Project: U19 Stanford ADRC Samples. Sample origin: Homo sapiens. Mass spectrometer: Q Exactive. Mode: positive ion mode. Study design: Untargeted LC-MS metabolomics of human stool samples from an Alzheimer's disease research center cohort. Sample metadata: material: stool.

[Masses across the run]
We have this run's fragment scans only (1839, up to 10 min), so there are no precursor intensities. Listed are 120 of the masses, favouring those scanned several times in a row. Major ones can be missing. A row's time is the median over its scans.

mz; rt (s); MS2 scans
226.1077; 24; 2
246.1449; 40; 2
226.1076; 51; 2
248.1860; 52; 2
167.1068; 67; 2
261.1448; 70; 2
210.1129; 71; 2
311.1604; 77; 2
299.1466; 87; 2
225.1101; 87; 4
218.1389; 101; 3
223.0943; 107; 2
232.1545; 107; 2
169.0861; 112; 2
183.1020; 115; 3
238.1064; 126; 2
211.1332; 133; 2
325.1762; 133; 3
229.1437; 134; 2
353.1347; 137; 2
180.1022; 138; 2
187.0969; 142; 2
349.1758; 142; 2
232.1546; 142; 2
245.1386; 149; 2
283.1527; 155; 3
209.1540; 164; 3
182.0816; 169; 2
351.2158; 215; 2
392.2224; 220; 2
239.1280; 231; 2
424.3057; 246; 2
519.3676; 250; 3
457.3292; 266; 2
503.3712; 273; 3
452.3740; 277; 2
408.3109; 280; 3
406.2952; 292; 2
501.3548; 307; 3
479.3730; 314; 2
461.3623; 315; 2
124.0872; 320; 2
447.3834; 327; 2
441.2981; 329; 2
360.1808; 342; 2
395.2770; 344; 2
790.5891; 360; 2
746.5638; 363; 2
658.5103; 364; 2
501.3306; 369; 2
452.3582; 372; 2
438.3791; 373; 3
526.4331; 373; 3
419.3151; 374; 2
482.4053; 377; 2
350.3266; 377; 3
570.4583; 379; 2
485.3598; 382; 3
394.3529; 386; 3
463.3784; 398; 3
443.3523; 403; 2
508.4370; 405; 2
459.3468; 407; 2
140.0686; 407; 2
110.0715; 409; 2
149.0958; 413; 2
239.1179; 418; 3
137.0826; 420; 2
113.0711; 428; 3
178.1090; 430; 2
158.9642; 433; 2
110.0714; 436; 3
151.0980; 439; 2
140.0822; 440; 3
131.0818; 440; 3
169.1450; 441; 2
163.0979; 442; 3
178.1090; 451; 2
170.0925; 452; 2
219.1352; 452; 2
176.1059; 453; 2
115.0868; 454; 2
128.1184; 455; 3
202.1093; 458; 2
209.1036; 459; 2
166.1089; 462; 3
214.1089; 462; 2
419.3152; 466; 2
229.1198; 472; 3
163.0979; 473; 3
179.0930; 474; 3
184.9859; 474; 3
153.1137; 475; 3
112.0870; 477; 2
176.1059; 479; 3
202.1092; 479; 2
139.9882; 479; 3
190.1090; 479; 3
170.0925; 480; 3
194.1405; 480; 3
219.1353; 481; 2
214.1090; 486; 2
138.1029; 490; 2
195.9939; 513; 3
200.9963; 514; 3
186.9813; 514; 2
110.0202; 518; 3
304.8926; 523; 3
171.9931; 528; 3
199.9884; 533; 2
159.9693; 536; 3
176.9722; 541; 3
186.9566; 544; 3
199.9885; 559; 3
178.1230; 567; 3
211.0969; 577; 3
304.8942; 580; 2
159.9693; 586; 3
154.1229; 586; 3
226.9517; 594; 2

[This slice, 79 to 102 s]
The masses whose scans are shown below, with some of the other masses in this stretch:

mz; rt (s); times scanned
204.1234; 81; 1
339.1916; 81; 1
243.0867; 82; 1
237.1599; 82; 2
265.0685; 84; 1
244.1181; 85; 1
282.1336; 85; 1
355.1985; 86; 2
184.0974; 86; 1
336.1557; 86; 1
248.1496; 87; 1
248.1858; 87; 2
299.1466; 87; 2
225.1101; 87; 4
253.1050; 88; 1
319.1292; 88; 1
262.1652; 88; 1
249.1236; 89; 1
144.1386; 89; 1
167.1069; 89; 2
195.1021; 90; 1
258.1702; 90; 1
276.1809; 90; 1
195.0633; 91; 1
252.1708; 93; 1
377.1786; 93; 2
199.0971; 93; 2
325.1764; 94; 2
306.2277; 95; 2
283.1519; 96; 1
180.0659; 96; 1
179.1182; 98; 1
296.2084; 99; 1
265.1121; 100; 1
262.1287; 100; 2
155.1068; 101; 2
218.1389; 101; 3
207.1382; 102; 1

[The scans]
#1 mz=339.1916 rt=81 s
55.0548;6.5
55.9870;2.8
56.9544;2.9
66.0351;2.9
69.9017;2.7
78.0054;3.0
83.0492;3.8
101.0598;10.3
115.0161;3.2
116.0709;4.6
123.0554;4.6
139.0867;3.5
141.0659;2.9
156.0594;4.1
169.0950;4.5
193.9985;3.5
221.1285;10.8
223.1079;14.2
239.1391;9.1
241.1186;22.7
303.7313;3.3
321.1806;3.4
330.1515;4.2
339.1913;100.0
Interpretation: Tentative composition C17H27N2O5+.
Peak formulas, by exact mass:
  m/z 339.1913 C17H27N2O5+ (precursor)
  m/z 321.1806 C17H25N2O4+
  m/z 241.1186 C11H17N2O4+
  m/z 239.1391 C12H19N2O3+
  m/z 223.1079 C11H15N2O3+
  m/z 221.1285 C12H17N2O2+
  m/z 141.0659 C6H9N2O2+
  m/z 139.0867 C7H11N2O+
  m/z 123.0554 C6H7N2O+
  m/z 116.0709 C5H10NO2+
  m/z 101.0598 C5H9O2+
  m/z 83.0492 C5H7O+
  m/z 55.0548 C4H7+

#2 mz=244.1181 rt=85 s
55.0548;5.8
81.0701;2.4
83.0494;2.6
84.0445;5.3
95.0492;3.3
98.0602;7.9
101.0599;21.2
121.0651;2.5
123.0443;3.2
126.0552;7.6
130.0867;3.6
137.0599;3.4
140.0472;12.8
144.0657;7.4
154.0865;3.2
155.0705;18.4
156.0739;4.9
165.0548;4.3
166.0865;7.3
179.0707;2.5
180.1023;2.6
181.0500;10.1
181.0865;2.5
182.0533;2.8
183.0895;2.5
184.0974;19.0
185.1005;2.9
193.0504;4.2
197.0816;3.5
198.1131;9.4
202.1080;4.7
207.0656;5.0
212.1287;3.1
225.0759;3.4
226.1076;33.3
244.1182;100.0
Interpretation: The ion is C11H18NO5+.
Peak formulas, by exact mass:
  m/z 244.1182 C11H18NO5+ (precursor)
  m/z 226.1076 C11H16NO4+
  m/z 202.1080 C9H16NO4+
  m/z 198.1131 C10H16NO3+
  m/z 197.0816 C10H13O4+
  m/z 184.0974 C9H14NO3+
  m/z 181.0865 C10H13O3+
  m/z 181.0500 C9H9O4+
  m/z 180.1023 C10H14NO2+
  m/z 179.0707 C10H11O3+
  m/z 166.0865 C9H12NO2+
  m/z 165.0548 C9H9O3+
  m/z 155.0705 C8H11O3+
  m/z 154.0865 C8H12NO2+
  m/z 144.0657 C6H10NO3+
  m/z 140.0472 C7H8O3+•
  m/z 137.0599 C8H9O2+
  m/z 130.0867 C6H12NO2+
  m/z 126.0552 C6H8NO2+
  m/z 123.0443 C7H7O2+
  m/z 121.0651 C8H9O+
  m/z 101.0599 C5H9O2+
  m/z 98.0602 C5H8NO+
  m/z 95.0492 C6H7O+
  m/z 84.0445 C4H6NO+
  m/z 83.0494 C5H7O+
  m/z 81.0701 C6H9+
  m/z 55.0548 C4H7+
Structure candidates for C11H17NO5 [M+H]+, most likely first:
  CC(C)C(NC(=O)CC=CCC(=O)O)C(=O)O (in silico) (0.07)
  2-(cyclobutanecarbonylamino)hexanedioic acid, O=C(O)CCCC(NC(=O)C1CCC1)C(=O)O (0.05)
  something else (0.88)

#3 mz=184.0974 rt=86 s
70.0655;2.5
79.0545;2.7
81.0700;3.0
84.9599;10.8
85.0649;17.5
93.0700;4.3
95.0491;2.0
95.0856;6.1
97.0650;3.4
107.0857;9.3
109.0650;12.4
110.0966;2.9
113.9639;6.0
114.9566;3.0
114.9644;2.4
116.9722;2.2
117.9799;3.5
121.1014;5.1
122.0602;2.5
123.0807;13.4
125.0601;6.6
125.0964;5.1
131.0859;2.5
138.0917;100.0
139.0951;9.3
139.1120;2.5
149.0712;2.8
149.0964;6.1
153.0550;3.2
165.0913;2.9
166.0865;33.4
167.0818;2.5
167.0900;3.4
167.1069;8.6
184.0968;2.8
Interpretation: The ion is C9H14NO3+.
Peak formulas, by exact mass:
  m/z 184.0968 C9H14NO3+ (precursor)
  m/z 166.0865 C9H12NO2+
  m/z 138.0917 C8H12NO+
  m/z 125.0964 C8H13O+
  m/z 125.0601 C7H9O2+
  m/z 123.0807 C8H11O+
  m/z 109.0650 C7H9O+
  m/z 107.0857 C8H11+
  m/z 95.0856 C7H11+
  m/z 93.0700 C7H9+
  m/z 85.0649 C5H9O+

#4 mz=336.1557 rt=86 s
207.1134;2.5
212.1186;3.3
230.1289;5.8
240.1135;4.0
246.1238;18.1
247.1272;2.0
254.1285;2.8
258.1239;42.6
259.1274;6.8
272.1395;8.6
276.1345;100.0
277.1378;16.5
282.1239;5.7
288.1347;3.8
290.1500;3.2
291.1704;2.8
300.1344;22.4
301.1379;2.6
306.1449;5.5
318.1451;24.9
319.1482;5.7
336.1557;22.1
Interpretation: Likely formula C16H21N3O5 ([M+H]+, ion C16H22N3O5+).
Peak formulas, by exact mass:
  m/z 336.1557 C16H22N3O5+ (precursor)
  m/z 318.1451 C16H20N3O4+
  m/z 306.1449 C15H20N3O4+
  m/z 300.1344 C16H18N3O3+
  m/z 282.1239 C16H16N3O2+
  m/z 276.1345 C14H18N3O3+
  m/z 272.1395 C15H18N3O2+
  m/z 258.1239 C14H16N3O2+
  m/z 246.1238 C13H16N3O2+
  m/z 240.1135 C14H14N3O+
  m/z 230.1289 C13H16N3O+

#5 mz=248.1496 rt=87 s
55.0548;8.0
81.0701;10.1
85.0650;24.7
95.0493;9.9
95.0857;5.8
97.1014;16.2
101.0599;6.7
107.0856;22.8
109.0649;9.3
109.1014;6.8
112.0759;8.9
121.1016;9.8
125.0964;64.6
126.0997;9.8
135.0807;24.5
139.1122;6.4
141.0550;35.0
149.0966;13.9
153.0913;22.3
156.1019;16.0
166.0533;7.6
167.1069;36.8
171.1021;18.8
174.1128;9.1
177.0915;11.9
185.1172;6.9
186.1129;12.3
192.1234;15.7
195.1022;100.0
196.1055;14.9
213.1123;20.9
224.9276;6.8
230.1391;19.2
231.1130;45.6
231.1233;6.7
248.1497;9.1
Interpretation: Likely formula C11H18O5 ([M+NH4]+, ion C11H22NO5+).
Peak formulas, by exact mass:
  m/z 248.1497 C11H22NO5+ (precursor)
  m/z 231.1233 C11H19O5+
  m/z 230.1391 C11H20NO4+
  m/z 213.1123 C11H17O4+
  m/z 195.1022 C11H15O3+
  m/z 192.1234 C8H18NO4+
  m/z 186.1129 C9H16NO3+
  m/z 185.1172 C10H17O3+
  m/z 177.0915 C11H13O2+
  m/z 174.1128 C8H16NO3+
  m/z 171.1021 C9H15O3+
  m/z 167.1069 C10H15O2+
  m/z 156.1019 C8H14NO2+
  m/z 153.0913 C9H13O2+
  m/z 149.0966 C10H13O+
  m/z 139.1122 C9H15O+
  m/z 135.0807 C9H11O+
  m/z 125.0964 C8H13O+
  m/z 121.1016 C9H13+
  m/z 109.1014 C8H13+
  m/z 109.0649 C7H9O+
  m/z 107.0856 C8H11+
  m/z 101.0599 C5H9O2+
  m/z 97.1014 C7H13+
  m/z 95.0857 C7H11+
  m/z 95.0493 C6H7O+
  m/z 85.0650 C5H9O+
  m/z 81.0701 C6H9+
  m/z 55.0548 C4H7+

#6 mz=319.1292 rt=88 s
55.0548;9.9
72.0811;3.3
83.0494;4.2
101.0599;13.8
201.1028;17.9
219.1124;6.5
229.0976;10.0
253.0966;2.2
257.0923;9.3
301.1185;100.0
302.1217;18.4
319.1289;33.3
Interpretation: Tentative composition C16H19N2O5+.
Peak formulas, by exact mass:
  m/z 319.1289 C16H19N2O5+ (precursor)
  m/z 301.1185 C16H17N2O4+
  m/z 257.0923 C14H13N2O3+
  m/z 229.0976 C13H13N2O2+
  m/z 219.1124 C12H15N2O2+
  m/z 201.1028 C12H13N2O+
  m/z 101.0599 C5H9O2+
  m/z 83.0494 C5H7O+
  m/z 55.0548 C4H7+
Structure candidates for C16H18N2O5 [M+H]+, most likely first:
  OCc1cc2c([nH]c3ccccc32)c(C(O)C(O)C(O)CO)n1 (0.06)
  1-(1H-perimidin-2-yl)pentane-1,2,3,4,5-pentol, OCC(O)C(O)C(O)C(O)C1=Nc2cccc3cccc(c23)N1 (0.05)
  something else (0.89)

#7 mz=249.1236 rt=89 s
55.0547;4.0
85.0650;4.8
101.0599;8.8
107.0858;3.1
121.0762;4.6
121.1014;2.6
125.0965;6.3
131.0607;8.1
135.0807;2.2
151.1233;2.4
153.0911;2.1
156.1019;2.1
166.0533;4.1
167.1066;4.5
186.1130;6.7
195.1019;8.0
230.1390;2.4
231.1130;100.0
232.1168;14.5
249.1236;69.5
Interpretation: Tentative composition C13H17N2O3+.
Peak formulas, by exact mass:
  m/z 249.1236 C13H17N2O3+ (precursor)
  m/z 231.1130 C13H15N2O2+
  m/z 195.1019 C11H15O3+
  m/z 167.1066 C10H15O2+
  m/z 131.0607 C8H7N2+
  m/z 125.0965 C8H13O+
  m/z 121.0762 C7H9N2+
  m/z 101.0599 C5H9O2+
  m/z 85.0650 C5H9O+

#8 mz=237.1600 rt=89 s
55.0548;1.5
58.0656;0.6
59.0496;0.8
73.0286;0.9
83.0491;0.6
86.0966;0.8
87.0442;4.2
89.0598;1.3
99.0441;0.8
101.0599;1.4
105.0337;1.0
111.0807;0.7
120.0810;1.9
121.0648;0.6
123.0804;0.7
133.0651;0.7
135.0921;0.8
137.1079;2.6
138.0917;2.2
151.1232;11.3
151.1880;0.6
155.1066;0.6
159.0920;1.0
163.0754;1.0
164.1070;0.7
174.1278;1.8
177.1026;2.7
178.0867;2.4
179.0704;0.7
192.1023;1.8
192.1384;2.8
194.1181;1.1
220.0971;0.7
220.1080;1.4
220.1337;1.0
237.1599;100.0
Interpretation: Tentative composition C13H21N2O2+.
Peak formulas, by exact mass:
  m/z 237.1599 C13H21N2O2+ (precursor)
  m/z 220.1337 C13H18NO2+
  m/z 194.1181 C11H16NO2+
  m/z 192.1384 C12H18NO+
  m/z 192.1023 C11H14NO2+
  m/z 178.0867 C10H12NO2+
  m/z 177.1026 C10H13N2O+
  m/z 174.1278 C12H16N+
  m/z 164.1070 C10H14NO+
  m/z 163.0754 C10H11O2+
  m/z 159.0920 C10H11N2+
  m/z 155.1066 C9H15O2+
  m/z 151.1232 C9H15N2+
  m/z 138.0917 C8H12NO+
  m/z 137.1079 C8H13N2+
  m/z 135.0921 C8H11N2+
  m/z 133.0651 C9H9O+
  m/z 123.0804 C8H11O+
  m/z 121.0648 C8H9O+
  m/z 120.0810 C8H10N+
  m/z 111.0807 C7H11O+
  m/z 105.0337 C7H5O+
  m/z 101.0599 C5H9O2+
  m/z 99.0441 C5H7O2+
  m/z 87.0442 C4H7O2+
  m/z 86.0966 C5H12N+
  m/z 83.0491 C5H7O+
  m/z 73.0286 C3H5O2+
  m/z 59.0496 C3H7O+
  m/z 58.0656 C3H8N+
  m/z 55.0548 C4H7+

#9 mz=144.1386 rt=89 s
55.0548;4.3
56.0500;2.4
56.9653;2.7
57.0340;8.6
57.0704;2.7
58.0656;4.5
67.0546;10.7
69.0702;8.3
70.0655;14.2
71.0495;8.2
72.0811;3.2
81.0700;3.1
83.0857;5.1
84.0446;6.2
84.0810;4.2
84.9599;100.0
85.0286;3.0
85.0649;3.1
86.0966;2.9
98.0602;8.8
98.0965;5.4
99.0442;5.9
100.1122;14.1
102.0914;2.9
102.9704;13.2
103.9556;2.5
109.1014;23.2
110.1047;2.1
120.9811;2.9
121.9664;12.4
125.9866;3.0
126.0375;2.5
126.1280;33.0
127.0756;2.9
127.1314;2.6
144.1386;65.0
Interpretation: Likely formula C8H17NO ([M+H]+, ion C8H18NO+).

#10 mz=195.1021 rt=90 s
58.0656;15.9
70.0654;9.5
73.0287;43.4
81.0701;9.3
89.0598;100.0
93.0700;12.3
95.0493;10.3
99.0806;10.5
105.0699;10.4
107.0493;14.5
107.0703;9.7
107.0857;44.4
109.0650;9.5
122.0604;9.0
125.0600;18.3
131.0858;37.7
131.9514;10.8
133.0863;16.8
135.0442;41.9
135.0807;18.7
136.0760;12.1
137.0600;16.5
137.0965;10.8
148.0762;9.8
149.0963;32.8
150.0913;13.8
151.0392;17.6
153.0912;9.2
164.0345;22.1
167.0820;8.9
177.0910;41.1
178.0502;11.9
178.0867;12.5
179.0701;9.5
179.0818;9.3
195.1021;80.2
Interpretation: The ion is C11H15O3+.
Peak formulas, by exact mass:
  m/z 195.1021 C11H15O3+ (precursor)
  m/z 179.0701 C10H11O3+
  m/z 177.0910 C11H13O2+
  m/z 153.0912 C9H13O2+
  m/z 151.0392 C8H7O3+
  m/z 149.0963 C10H13O+
  m/z 137.0965 C9H13O+
  m/z 137.0600 C8H9O2+
  m/z 135.0807 C9H11O+
  m/z 135.0442 C8H7O2+
  m/z 131.0858 C10H11+
  m/z 125.0600 C7H9O2+
  m/z 109.0650 C7H9O+
  m/z 107.0857 C8H11+
  m/z 107.0703 C4H11O3+
  m/z 107.0493 C7H7O+
  m/z 105.0699 C8H9+
  m/z 99.0806 C6H11O+
  m/z 95.0493 C6H7O+
  m/z 93.0700 C7H9+
  m/z 81.0701 C6H9+
  m/z 73.0287 C3H5O2+

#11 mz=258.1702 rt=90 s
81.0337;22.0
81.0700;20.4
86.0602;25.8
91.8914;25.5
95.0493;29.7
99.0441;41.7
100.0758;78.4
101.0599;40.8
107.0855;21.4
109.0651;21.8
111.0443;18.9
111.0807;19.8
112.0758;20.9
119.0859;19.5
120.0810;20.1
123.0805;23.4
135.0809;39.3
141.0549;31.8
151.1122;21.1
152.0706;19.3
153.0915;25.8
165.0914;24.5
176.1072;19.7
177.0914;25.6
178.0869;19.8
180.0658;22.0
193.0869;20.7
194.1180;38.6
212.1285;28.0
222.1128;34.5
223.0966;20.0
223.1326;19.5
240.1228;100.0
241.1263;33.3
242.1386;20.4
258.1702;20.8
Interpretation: Tentative composition C13H24NO4+.
Peak formulas, by exact mass:
  m/z 258.1702 C13H24NO4+ (precursor)
  m/z 242.1386 C12H20NO4+
  m/z 223.1326 C13H19O3+
  m/z 212.1285 C11H18NO3+
  m/z 194.1180 C11H16NO2+
  m/z 178.0869 C10H12NO2+
  m/z 177.0914 C11H13O2+
  m/z 176.1072 C11H14NO+
  m/z 165.0914 C10H13O2+
  m/z 153.0915 C9H13O2+
  m/z 151.1122 C10H15O+
  m/z 141.0549 C7H9O3+
  m/z 135.0809 C9H11O+
  m/z 123.0805 C8H11O+
  m/z 120.0810 C8H10N+
  m/z 119.0859 C9H11+
  m/z 112.0758 C6H10NO+
  m/z 111.0807 C7H11O+
  m/z 111.0443 C6H7O2+
  m/z 109.0651 C7H9O+
  m/z 107.0855 C8H11+
  m/z 101.0599 C5H9O2+
  m/z 100.0758 C5H10NO+
  m/z 99.0441 C5H7O2+
  m/z 95.0493 C6H7O+
  m/z 86.0602 C4H8NO+
  m/z 81.0700 C6H9+
  m/z 81.0337 C5H5O+

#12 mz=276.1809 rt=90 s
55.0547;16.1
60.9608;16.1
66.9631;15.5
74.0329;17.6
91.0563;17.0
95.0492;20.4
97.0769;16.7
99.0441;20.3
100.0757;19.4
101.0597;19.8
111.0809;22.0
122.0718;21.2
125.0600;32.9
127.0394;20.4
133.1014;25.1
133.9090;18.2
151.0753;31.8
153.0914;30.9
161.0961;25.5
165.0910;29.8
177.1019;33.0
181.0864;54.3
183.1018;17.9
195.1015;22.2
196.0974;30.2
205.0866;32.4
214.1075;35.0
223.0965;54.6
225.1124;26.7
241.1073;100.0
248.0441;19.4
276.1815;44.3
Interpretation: Tentative composition C13H26NO5+. A better scan would help confirm this.
Peak formulas, by exact mass:
  m/z 276.1815 C13H26NO5+ (precursor)
  m/z 214.1075 C10H16NO4+
  m/z 196.0974 C10H14NO3+
  m/z 195.1015 C11H15O3+
  m/z 183.1018 C10H15O3+
  m/z 181.0864 C10H13O3+
  m/z 165.0910 C10H13O2+
  m/z 161.0961 C11H13O+
  m/z 151.0753 C9H11O2+
  m/z 133.1014 C10H13+
  m/z 127.0394 C6H7O3+
  m/z 125.0600 C7H9O2+
  m/z 111.0809 C7H11O+
  m/z 101.0597 C5H9O2+
  m/z 100.0757 C5H10NO+
  m/z 99.0441 C5H7O2+
  m/z 95.0492 C6H7O+
  m/z 55.0547 C4H7+

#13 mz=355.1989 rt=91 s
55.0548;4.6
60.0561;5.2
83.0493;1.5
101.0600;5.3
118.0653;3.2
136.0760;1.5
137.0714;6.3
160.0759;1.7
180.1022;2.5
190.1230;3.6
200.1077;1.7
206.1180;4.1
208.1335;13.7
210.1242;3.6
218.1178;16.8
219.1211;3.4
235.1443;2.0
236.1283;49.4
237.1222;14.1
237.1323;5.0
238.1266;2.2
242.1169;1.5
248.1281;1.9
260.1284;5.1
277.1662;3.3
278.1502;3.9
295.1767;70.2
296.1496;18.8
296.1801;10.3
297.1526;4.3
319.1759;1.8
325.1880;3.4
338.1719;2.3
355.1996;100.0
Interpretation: By mass alone: 137.0714 C7H9N2O+, 101.0600 C5H9O2+, 55.0548 C4H7+. Formula candidates: C16H27N4O5+, score 0.33.

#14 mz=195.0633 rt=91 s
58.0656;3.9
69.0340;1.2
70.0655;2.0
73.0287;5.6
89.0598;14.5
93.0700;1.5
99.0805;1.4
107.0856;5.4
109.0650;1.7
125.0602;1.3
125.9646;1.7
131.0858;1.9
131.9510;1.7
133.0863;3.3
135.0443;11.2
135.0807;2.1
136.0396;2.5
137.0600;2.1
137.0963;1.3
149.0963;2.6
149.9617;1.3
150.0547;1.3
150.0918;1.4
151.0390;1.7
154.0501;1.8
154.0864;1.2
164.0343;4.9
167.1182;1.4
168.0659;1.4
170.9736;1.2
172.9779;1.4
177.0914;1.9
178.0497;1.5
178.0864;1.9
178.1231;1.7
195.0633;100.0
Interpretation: By mass alone: 154.0501 C7H8NO3+, 125.0602 C7H9O2+, 109.0650 C7H9O+, 107.0856 C8H11+, 99.0805 C6H11O+, 93.0700 C7H9+, 89.0598 C4H9O2+, 73.0287 C3H5O2+, 69.0340 C4H5O+, 58.0656 C3H8N+. Often a marker: 89.0598 (polyethylene glycol unit); isomers are possible.

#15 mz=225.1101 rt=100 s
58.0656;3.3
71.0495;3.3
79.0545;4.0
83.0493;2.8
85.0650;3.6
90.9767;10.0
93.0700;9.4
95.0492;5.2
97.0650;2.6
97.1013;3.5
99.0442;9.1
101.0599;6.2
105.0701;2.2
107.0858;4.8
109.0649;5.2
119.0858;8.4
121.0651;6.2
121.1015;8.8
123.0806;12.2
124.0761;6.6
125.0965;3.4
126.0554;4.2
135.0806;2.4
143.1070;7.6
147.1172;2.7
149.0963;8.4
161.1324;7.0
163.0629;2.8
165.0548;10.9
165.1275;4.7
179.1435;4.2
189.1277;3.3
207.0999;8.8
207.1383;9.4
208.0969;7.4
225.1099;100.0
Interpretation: Likely formula C10H18O4 ([M+Na]+, ion C10H18NaO4+).
Peak formulas, by exact mass:
  m/z 225.1099 C10H18NaO4+ (precursor)
  m/z 207.0999 C10H16NaO3+
  m/z 149.0963 C10H13O+
  m/z 143.1070 C8H15O2+
  m/z 135.0806 C9H11O+
  m/z 125.0965 C8H13O+
  m/z 123.0806 C8H11O+
  m/z 121.1015 C9H13+
  m/z 121.0651 C8H9O+
  m/z 119.0858 C9H11+
  m/z 109.0649 C7H9O+
  m/z 107.0858 C8H11+
  m/z 105.0701 C8H9+
  m/z 101.0599 C5H9O2+
  m/z 99.0442 C5H7O2+
  m/z 97.1013 C7H13+
  m/z 97.0650 C6H9O+
  m/z 95.0492 C6H7O+
  m/z 93.0700 C7H9+
  m/z 85.0650 C5H9O+
  m/z 83.0493 C5H7O+
  m/z 79.0545 C6H7+
  m/z 71.0495 C4H7O+

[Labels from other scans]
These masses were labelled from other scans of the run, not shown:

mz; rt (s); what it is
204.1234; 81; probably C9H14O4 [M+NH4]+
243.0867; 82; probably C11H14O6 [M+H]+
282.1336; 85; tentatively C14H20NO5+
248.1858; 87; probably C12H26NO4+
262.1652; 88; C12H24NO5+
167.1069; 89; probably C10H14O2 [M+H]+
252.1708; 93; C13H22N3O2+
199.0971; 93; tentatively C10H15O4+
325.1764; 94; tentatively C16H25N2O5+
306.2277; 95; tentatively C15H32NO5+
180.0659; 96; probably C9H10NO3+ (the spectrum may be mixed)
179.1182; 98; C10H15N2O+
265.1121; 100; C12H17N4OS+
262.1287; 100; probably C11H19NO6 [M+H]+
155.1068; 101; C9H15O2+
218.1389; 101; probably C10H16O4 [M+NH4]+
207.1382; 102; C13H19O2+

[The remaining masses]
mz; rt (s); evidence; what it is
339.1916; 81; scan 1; tentatively C17H27N2O5+
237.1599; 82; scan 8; tentatively C13H21N2O2+
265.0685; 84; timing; probably [M+Na]+ of the molecule that gives 243.0867 (C11H14O6)
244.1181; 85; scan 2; C11H18NO5+
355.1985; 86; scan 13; unlabelled
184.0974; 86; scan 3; C9H14NO3+
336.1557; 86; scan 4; probably C16H21N3O5 [M+H]+
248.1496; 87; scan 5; probably C11H18O5 [M+NH4]+
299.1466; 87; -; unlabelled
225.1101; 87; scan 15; probably C10H18O4 [M+Na]+
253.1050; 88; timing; probably [M+Na]+ of the molecule that gives 248.1496 (C11H18O5)
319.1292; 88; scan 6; tentatively C16H19N2O5+
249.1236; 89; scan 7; tentatively C13H17N2O3+
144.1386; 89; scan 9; probably C8H17NO [M+H]+
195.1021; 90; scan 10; C11H15O3+
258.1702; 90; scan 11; tentatively C13H24NO4+
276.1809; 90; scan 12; tentatively C13H26NO5+
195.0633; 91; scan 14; unlabelled
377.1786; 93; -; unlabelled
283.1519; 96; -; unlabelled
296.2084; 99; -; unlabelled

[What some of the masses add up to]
- At 82 s, 2 masses probably come from one molecule, C11H14O6: 243.0867 [M+H]+ and 265.0685 [M+Na]+.
- At 87 s, 2 masses probably come from one molecule, C11H18O5: 248.1496 [M+NH4]+ and 253.1050 [M+Na]+.